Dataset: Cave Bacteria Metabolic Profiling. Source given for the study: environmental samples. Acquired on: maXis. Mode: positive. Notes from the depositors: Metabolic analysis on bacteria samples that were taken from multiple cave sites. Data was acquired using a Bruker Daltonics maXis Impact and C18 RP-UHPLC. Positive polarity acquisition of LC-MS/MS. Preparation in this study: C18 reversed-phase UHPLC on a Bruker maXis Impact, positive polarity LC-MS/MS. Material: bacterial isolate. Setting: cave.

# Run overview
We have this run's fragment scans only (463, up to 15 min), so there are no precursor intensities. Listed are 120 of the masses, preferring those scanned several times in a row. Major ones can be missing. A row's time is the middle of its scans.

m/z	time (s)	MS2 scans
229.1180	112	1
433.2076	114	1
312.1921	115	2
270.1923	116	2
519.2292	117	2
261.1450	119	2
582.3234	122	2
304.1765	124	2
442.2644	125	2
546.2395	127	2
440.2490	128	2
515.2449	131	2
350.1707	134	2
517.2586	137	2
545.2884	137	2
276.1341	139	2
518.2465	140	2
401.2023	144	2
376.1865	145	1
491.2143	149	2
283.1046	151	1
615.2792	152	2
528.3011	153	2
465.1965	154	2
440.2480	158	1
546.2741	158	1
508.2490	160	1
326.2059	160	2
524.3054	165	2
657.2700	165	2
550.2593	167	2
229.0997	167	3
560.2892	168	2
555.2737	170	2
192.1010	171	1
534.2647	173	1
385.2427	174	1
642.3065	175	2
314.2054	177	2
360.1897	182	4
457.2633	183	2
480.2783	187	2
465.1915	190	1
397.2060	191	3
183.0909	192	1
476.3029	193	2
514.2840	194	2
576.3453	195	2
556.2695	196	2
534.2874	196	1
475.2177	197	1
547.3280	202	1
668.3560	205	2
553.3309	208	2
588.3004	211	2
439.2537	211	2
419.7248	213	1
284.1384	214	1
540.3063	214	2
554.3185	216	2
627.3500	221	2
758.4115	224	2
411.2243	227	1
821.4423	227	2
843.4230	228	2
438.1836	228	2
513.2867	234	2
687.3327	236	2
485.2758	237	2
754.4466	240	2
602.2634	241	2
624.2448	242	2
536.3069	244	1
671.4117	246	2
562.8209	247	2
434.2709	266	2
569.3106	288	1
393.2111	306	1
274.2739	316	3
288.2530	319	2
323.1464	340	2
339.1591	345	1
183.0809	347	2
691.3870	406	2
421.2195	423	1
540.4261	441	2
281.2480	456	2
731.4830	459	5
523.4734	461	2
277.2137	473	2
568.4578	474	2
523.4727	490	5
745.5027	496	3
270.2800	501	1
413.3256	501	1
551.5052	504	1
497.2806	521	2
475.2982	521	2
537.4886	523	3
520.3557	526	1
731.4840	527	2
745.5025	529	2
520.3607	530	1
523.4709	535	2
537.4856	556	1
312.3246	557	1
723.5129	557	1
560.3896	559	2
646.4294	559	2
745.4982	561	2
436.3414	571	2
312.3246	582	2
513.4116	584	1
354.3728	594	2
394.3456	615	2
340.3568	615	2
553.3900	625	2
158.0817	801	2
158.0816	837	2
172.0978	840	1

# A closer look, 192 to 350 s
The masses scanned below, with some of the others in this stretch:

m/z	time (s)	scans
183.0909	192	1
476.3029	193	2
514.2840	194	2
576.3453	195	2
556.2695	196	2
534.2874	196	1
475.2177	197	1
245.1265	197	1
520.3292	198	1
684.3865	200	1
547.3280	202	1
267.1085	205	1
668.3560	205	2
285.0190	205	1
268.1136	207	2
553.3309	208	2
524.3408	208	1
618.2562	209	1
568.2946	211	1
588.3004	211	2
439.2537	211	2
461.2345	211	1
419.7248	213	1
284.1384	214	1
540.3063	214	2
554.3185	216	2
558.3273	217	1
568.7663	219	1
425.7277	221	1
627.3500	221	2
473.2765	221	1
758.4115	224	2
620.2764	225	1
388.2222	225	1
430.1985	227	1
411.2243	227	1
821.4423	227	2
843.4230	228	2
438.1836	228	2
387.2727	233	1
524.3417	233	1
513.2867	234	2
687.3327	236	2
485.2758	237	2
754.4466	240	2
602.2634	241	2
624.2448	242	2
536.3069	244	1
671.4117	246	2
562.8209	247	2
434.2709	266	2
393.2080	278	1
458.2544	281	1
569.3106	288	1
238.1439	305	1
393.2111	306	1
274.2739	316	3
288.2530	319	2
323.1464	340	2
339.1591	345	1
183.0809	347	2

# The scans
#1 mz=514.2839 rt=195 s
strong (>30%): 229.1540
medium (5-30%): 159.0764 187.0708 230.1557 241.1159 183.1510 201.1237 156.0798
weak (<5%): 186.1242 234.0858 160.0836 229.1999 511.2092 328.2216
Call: C23H40N5O8+; most likely C23H39N5O8 as [M+H]+. No structure assigned. This scan alone may not settle the call. (p = 0.89).
Peak assignments:
  229.1999 C11H25N4O+
  229.1540 C11H21N2O3+
  201.1237 C9H17N2O3+
  187.0708 C7H11N2O4+
  186.1242 C8H16N3O2+
  183.1510 C10H19N2O+
  159.0764 C6H11N2O3+
  156.0798 C11H10N+

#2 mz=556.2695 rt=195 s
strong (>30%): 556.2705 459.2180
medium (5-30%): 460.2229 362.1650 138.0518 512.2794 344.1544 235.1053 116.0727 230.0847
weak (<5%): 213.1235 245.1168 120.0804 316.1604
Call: C26H39N5NaO7+; most likely C26H39N5O7 as [M+Na]+. No structure assigned. Another ion of the same compound would help confirm this. (p = 0.74).
Peak assignments:
  556.2705 precursor
  512.2794 C25H39N5NaO5+ (loss of CO2)
  230.0847 C5H13N5NaO4+
  120.0804 C8H10N+

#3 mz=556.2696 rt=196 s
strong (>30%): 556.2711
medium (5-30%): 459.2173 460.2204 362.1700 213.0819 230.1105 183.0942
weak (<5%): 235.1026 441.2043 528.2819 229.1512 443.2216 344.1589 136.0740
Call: C26H39N5NaO7+; most likely C26H39N5O7 as [M+Na]+. No structure assigned. Another ion of the same compound would help confirm this. (p = 0.76).
Peak assignments:
  556.2711 precursor
  528.2819 C25H39N5NaO6+ (loss of CO)
  229.1512 C9H22N2NaO3+
  213.0819 C4H13N4O6+

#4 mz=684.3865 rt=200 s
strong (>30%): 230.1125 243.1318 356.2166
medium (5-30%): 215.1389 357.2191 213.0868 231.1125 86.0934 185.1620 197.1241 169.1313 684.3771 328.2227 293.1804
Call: C31H54N7O10+; most likely C31H53N7O10 as [M+H]+. No structure assigned. (p = 0.89).
Peak assignments:
  293.1804 C11H25N4O5+
  231.1125 C13H15N2O2+
  215.1389 C10H19N2O3+
  197.1241 C5H17N4O4+

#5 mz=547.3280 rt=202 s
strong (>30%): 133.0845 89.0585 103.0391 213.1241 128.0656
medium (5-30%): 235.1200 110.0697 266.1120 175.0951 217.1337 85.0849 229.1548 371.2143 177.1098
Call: Ion formula C24H51O13+; adduct and structure open. This scan alone may not settle the call. Much of the strong signal is not assigned to this ion.

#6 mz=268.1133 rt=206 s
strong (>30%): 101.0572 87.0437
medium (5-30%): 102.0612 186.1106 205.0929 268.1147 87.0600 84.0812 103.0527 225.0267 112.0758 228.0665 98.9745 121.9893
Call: Low-mass fragments fit 87.0437 C4H7O2+, 84.0812 C5H10N+.

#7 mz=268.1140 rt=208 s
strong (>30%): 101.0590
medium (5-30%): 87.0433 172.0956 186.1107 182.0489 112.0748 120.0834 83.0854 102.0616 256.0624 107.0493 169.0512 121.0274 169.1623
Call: Low-mass fragments fit 87.0433 C4H7O2+, 83.0854 C6H11+.

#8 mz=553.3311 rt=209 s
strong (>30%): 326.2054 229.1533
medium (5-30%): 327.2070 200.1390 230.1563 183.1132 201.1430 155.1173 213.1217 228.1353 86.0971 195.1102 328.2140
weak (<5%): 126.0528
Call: [M+H]+ of C26H44N6O7; a weak lead is CCC(C)C(NC(=O)C(N)CC(N)=O)C(=O)N1CCCC1C(=O)N1CCCC1C(=O)NC(CC(C)C)C(=O)O or something close to it. (p = 0.52).
Peak assignments:
  229.1533 C11H21N2O3+
  228.1353 C10H18N3O3+
  200.1390 C9H18N3O2+
  195.1102 C5H15N4O4+
  183.1132 C9H15N2O2+
  155.1173 C8H15N2O+
  86.0971 C5H12N+

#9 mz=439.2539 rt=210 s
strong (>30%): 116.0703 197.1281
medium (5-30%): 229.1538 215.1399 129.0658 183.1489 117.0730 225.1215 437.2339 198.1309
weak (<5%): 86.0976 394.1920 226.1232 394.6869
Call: C21H35N4O6+; most likely C21H34N4O6 as [M+H]+. No structure assigned. (p = 0.84).
Peak assignments:
  229.1538 C11H21N2O3+
  226.1232 C15H16NO+
  215.1399 C10H19N2O3+
  197.1281 C10H17N2O2+
  183.1489 C10H19N2O+
  129.0658 C5H9N2O2+
  116.0703 C5H10NO2+
  86.0976 C5H12N+

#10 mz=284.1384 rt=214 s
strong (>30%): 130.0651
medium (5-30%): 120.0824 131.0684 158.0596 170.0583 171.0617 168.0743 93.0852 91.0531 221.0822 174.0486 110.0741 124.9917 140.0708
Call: C16H18N3O2+; most likely C16H17N3O2 as [M+H]+. No structure assigned. (p = 0.89).
Peak assignments:
  170.0583 C11H8NO+ (loss of C5H10N2O)
  158.0596 C10H8NO+ (loss of C6H10N2O)
  140.0708 C7H10NO2+ (loss of C9H8N2)
  130.0651 C9H8N+ (loss of C7H10N2O2)
  120.0824 C8H10N+ (loss of C8H8N2O2)
  91.0531 C7H7+ (loss of C9H11N3O2)
Structure candidates for C16H17N3O2 [M+H]+, most likely first:
  34% cyclo(L-Trp-L-Pro), O=C1NC(Cc2c[nH]c3ccccc23)C(=O)N2CCCC12
  66% something else

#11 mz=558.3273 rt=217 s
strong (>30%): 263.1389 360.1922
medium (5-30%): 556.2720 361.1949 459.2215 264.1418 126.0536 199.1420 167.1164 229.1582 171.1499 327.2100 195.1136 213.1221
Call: [M+H]+ of C29H43N5O6; a weak lead is CC(C)C(N)C(=O)NC(C(=O)N1CCCC1C(=O)N1CCCC1C(=O)NC(Cc1ccccc1)C(=O)O)C(C)C or something close to it. (p = 0.63). Class: Polypeptides.
Peak assignments:
  459.2215 C23H31N4O6+ (loss of C6H13N)
  327.2100 C20H27N2O2+
  263.1389 C14H19N2O3+
  229.1582 C16H21O+
  195.1136 C10H15N2O2+
  171.1499 C9H19N2O+

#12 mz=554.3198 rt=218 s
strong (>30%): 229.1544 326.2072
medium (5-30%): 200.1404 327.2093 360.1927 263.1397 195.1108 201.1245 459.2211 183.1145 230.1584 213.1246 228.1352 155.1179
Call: Tentative composition C26H44N5O8+. (p = 0.54).
Peak assignments:
  459.2211 C23H31N4O6+
  263.1397 C14H19N2O3+
  229.1544 C11H21N2O3+
  228.1352 C10H18N3O3+
  213.1246 C10H17N2O3+
  201.1245 C9H17N2O3+
  200.1404 C9H18N3O2+
  183.1145 C9H15N2O2+
  155.1179 C8H15N2O+

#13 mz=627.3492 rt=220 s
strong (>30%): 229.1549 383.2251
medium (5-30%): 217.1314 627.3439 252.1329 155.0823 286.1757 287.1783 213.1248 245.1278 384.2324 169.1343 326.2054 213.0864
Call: C32H47N6O7+; most likely C32H46N6O7 as [M+H]+. No structure assigned. (p = 0.75).
Peak assignments:
  627.3439 precursor
  245.1278 C14H17N2O2+
  229.1549 C11H21N2O3+
  213.1248 C10H17N2O3+
  169.1343 C9H17N2O+
  155.0823 C7H11N2O2+
Structure candidates for C32H46N6O7 [M+H]+, most likely first:
  48% Isoleucine, L-prolyl-phenylalanyl-prolylglycyl-prolyl-, CCC(C)C(NC(=O)C1CCCN1C(=O)CNC(=O)C1CCCN1C(=O)C(Cc1ccccc1)NC(=O)C1CCCN1)C(=O)O
  5% CCC(C)C(NC(=O)C1CCCN1C(=O)C(Cc1cnc[nH]1)NC(=O)C(NC(=O)CCc1ccc(OC)cc1)C(C)C)C(=O)O
  47% something else

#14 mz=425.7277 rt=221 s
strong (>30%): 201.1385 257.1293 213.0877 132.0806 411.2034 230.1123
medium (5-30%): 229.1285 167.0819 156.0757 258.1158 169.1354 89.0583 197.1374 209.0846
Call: Low-mass fragments fit 169.1354 C9H17N2O+, 89.0583 C4H9O2+. Often a marker: 89.0583 (polyethylene glycol unit); isomers are possible.

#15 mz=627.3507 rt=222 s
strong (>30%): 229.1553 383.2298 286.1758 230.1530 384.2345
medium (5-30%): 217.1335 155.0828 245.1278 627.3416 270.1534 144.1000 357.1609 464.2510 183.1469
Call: C32H47N6O7+; most likely C32H46N6O7 as [M+H]+. No structure assigned. (p = 0.75).
Peak assignments:
  286.1758 C13H24N3O4+
  245.1278 C14H17N2O2+
  230.1530 C15H20NO+
  229.1553 C11H21N2O3+
  217.1335 C13H17N2O+
  155.0828 C7H11N2O2+
Structure candidates for C32H46N6O7 [M+H]+, most likely first:
  48% Isoleucine, L-prolyl-phenylalanyl-prolylglycyl-prolyl-, CCC(C)C(NC(=O)C1CCCN1C(=O)CNC(=O)C1CCCN1C(=O)C(Cc1ccccc1)NC(=O)C1CCCN1)C(=O)O
  52% something else

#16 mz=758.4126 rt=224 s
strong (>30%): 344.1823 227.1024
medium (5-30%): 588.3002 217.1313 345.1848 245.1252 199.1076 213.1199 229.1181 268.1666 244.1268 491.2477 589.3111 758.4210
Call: C37H56N7O10+; most likely C37H55N7O10 as [M+H]+. No structure assigned. This scan alone may not settle the call. (p = 0.80).
Peak assignments:
  245.1252 C9H17N4O4+
  213.1199 C5H17N4O5+
  199.1076 C9H15N2O3+
Structure candidates for C37H55N7O10 [M+H]+, most likely first:
  16% CC(NC(=O)C(N)C(C)C)C(=O)N1CCCC1C(=O)NC(Cc1ccccc1)C(=O)N1CCCC1C(=O)NC(CCC(=O)O)C(=O)NC(C(=O)O)C(C)C (in silico)
  84% something else

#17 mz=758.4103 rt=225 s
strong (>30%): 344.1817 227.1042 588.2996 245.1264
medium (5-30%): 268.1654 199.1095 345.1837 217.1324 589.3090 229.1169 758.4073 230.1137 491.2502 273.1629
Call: C37H56N7O10+; most likely C37H55N7O10 as [M+H]+. No structure assigned. (p = 0.83).
Peak assignments:
  758.4073 precursor
  589.3090 C31H45N2O9+ (loss of C6H11N5O)
  268.1654 C13H22N3O3+
  217.1324 C13H17N2O+
Structure candidates for C37H55N7O10 [M+H]+, most likely first:
  22% CC(NC(=O)C(N)C(C)C)C(=O)N1CCCC1C(=O)NC(Cc1ccccc1)C(=O)N1CCCC1C(=O)NC(CCC(=O)O)C(=O)NC(C(=O)O)C(C)C (in silico)
  78% something else

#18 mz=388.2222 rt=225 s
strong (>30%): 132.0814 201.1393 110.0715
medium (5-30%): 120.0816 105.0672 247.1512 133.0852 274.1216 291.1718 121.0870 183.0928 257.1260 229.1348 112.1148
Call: Formula candidates: C21H30N3O4+, score 0.19.

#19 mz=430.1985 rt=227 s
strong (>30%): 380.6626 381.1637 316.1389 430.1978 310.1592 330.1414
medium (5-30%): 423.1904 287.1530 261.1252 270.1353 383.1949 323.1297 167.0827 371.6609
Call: Unknown.

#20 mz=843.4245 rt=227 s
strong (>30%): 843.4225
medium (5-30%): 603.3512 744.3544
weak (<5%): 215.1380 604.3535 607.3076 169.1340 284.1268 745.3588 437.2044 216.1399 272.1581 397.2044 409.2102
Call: C38H60N8NaO12+; most likely C38H60N8O12 as [M+Na]+. No structure assigned. Another ion of the same compound would help confirm this. (p = 0.87).
Peak assignments:
  843.4225 precursor
  169.1340 C9H17N2O+

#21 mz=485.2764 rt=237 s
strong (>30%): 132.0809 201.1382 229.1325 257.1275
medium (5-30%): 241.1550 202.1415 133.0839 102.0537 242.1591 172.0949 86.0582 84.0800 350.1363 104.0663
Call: C26H37N4O5+; most likely C26H36N4O5 as [M+H]+. No structure assigned. (p = 0.79). Class: Carboxylic acids and derivatives. This scan alone may not settle the call.
Peak assignments:
  241.1550 C12H21N2O3+
  229.1325 C14H17N2O+
  201.1382 C13H17N2+
  132.0809 C9H10N+
  84.0800 C5H10N+

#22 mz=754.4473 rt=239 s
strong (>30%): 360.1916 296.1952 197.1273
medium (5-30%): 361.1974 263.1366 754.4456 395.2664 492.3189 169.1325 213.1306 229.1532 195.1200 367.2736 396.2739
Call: C39H60N7O8+; most likely C39H59N7O8 as [M+H]+. No structure assigned. (p = 0.87).
Peak assignments:
  754.4456 precursor
  229.1532 C11H21N2O3+
  169.1325 C9H17N2O+
Structure candidates for C39H59N7O8 [M+H]+, most likely first:
  19% CC(C)C(N)C(=O)N1CCCC1C(=O)NC(C(=O)NC(C(=O)N1CCCC1C(=O)N1CCCC1C(=O)NC(Cc1ccccc1)C(=O)O)C(C)C)C(C)C (in silico)
  3% CC(C)C(NC(=O)C1CCCN1)C(=O)NC(C(=O)NC(C(=O)N1CCCC1C(=O)N1CCCC1C(=O)NC(Cc1ccccc1)C(=O)O)C(C)C)C(C)C (in silico)
  78% something else

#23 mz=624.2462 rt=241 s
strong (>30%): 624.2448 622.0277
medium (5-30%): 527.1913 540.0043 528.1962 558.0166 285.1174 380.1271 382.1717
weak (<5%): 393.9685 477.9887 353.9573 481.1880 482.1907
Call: C29H39N5NaO7S+; most likely C29H39N5O7S as [M+Na]+. No structure assigned.

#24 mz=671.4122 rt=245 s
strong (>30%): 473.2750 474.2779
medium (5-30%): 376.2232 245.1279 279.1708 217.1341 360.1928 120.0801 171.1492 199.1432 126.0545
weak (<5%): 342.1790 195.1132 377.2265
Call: [M+H]+ of C35H54N6O7; a weak lead is CC(C)CC(NC(=O)C(Cc1ccccc1)NC(=O)C1CCCN1C(=O)C1CCCN1C(=O)C(NC(=O)C(N)C(C)C)C(C)C)C(=O)O or something close to it. (p = 0.58).
Peak assignments:
  279.1708 C15H23N2O3+
  245.1279 C14H17N2O2+
  217.1341 C13H17N2O+
  199.1432 C10H19N2O2+
  195.1132 C10H15N2O2+
  171.1492 C9H19N2O+
  126.0545 C6H8NO2+
  120.0801 C8H10N+

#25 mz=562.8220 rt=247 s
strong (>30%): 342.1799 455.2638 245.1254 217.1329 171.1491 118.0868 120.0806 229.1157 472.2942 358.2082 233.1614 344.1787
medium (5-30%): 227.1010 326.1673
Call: Low-mass fragments fit 118.0868 C5H12NO2+.

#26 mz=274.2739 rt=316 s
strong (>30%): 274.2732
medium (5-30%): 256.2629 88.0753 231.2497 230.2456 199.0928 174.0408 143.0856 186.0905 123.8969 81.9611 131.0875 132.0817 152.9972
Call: Tentative composition C16H36NO2+.

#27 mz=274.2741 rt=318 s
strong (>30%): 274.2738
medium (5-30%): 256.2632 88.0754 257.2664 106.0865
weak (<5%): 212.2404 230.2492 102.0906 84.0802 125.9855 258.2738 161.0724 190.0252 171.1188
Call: Ion formula C16H36NO2+; adduct and structure open. (p = 0.97).
Peak assignments:
  274.2738 precursor
  256.2632 C16H34NO+ (loss of H2O)
  230.2492 C14H32NO+ (loss of C2H4O)
  106.0865 C4H12NO2+ (loss of C12H24)
  102.0906 C5H12NO+ (loss of C11H24O)
  88.0754 C4H10NO+ (loss of C12H26O)
  84.0802 C5H10N+
Structure candidates, most likely first:
  20% Palmitic acid, CCCCCCCCCCCCCCCC(=O)O as [M+NH4]+
  9% Lauryldiethanolamine, CCCCCCCCCCCCN(CCO)CCO as [M+H]+
  71% something else

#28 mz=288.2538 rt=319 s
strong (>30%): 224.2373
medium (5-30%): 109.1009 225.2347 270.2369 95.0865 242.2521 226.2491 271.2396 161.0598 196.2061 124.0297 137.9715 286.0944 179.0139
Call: Tentative composition C16H34NO3+. Much of the strong signal is not assigned to this ion.

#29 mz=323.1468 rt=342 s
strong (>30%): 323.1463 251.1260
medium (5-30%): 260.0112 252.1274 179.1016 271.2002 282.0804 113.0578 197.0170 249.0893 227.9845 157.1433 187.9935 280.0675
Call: Low-mass fragments fit 157.1433 C7H17N4+.

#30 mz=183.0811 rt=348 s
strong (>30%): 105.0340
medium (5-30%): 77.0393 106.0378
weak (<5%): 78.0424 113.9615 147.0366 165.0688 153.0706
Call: [M+H]+ of C13H10O, probably Benzophenone, O=C(c1ccccc1)c1ccccc1. (p = 0.85).
Peak assignments:
  105.0340 C7H5O+ benzoyl
  77.0393 C6H5+ phenyl
Structure candidates for C13H10O [M+H]+, most likely first:
  85% Benzophenone, O=C(c1ccccc1)c1ccccc1
  15% something else

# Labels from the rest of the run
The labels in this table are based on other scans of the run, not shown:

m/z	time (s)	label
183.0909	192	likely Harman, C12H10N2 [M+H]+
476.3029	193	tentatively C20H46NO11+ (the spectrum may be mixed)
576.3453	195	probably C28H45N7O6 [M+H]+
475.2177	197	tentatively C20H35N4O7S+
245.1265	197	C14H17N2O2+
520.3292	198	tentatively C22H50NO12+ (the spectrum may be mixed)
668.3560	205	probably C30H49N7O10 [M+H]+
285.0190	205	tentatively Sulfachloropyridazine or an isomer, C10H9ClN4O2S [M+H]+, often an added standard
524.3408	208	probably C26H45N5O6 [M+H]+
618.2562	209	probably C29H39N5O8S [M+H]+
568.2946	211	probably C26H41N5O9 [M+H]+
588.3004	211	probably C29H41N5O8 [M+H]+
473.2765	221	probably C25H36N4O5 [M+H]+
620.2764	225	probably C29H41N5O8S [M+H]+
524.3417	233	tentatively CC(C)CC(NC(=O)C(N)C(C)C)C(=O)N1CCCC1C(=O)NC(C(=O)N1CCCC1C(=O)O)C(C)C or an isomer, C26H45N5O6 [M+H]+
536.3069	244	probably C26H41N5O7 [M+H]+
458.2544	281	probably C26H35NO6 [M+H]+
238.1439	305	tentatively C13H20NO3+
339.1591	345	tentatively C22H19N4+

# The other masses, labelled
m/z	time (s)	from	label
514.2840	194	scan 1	probably C23H39N5O8 [M+H]+
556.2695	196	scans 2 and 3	probably C26H39N5O7 [M+Na]+
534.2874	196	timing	probably [M+H]+ of the molecule that gives 556.2695 (C26H39N5O7)
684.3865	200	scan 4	probably C31H53N7O10 [M+H]+
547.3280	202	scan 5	probably C24H51O13+ (the spectrum may be mixed)
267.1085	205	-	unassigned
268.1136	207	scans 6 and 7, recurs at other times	unassigned (perhaps background, or a peak's tail)
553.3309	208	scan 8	tentatively CCC(C)C(NC(=O)C(N)CC(N)=O)C(=O)N1CCCC1C(=O)N1CCCC1C(=O)NC(CC(C)C)C(=O)O or an isomer, C26H44N6O7 [M+H]+
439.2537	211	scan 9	probably C21H34N4O6 [M+H]+
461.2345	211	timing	probably [M+Na]+ of the molecule that gives 439.2537 (C21H34N4O6)
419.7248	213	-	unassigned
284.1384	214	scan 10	probably C16H17N3O2 [M+H]+
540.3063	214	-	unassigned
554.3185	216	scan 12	tentatively C26H44N5O8+
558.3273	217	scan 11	tentatively CC(C)C(N)C(=O)NC(C(=O)N1CCCC1C(=O)N1CCCC1C(=O)NC(Cc1ccccc1)C(=O)O)C(C)C or an isomer, C29H43N5O6 [M+H]+
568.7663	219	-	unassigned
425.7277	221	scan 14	unassigned
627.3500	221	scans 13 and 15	probably C32H46N6O7 [M+H]+
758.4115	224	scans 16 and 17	probably C37H55N7O10 [M+H]+
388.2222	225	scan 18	unassigned
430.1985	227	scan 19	unassigned
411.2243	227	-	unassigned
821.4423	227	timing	probably [M+H]+ of the molecule that gives 843.4230 (C38H60N8O12)
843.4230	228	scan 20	probably C38H60N8O12 [M+Na]+
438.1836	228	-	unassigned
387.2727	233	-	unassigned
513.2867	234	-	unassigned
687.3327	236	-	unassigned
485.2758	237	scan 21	probably C26H36N4O5 [M+H]+
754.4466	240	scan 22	probably C39H59N7O8 [M+H]+
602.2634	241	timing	probably [M+H]+ of the molecule that gives 624.2448 (C29H39N5O7S)
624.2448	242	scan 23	probably C29H39N5O7S [M+Na]+
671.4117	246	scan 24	tentatively CC(C)CC(NC(=O)C(Cc1ccccc1)NC(=O)C1CCCN1C(=O)C1CCCN1C(=O)C(NC(=O)C(N)C(C)C)C(C)C)C(=O)O or an isomer, C35H54N6O7 [M+H]+
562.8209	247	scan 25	unassigned
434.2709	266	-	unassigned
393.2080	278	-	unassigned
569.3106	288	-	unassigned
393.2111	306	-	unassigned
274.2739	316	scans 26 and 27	tentatively C16H36NO2+
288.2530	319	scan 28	tentatively C16H34NO3+ (the spectrum may be mixed)
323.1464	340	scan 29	unassigned
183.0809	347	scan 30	likely Benzophenone, C13H10O [M+H]+, usually a lab contaminant

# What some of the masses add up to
- At 196 s, 2 masses probably come from one molecule, C26H39N5O7: 556.2695 [M+Na]+ and 534.2874 [M+H]+.
- At 211 s, 2 masses probably come from one molecule, C21H34N4O6: 439.2537 [M+H]+ and 461.2345 [M+Na]+.
- At 228 s, 2 masses probably come from one molecule, C38H60N8O12: 843.4230 [M+Na]+ and 821.4423 [M+H]+.
- At 242 s, 2 masses probably come from one molecule, C29H39N5O7S: 624.2448 [M+Na]+ and 602.2634 [M+H]+.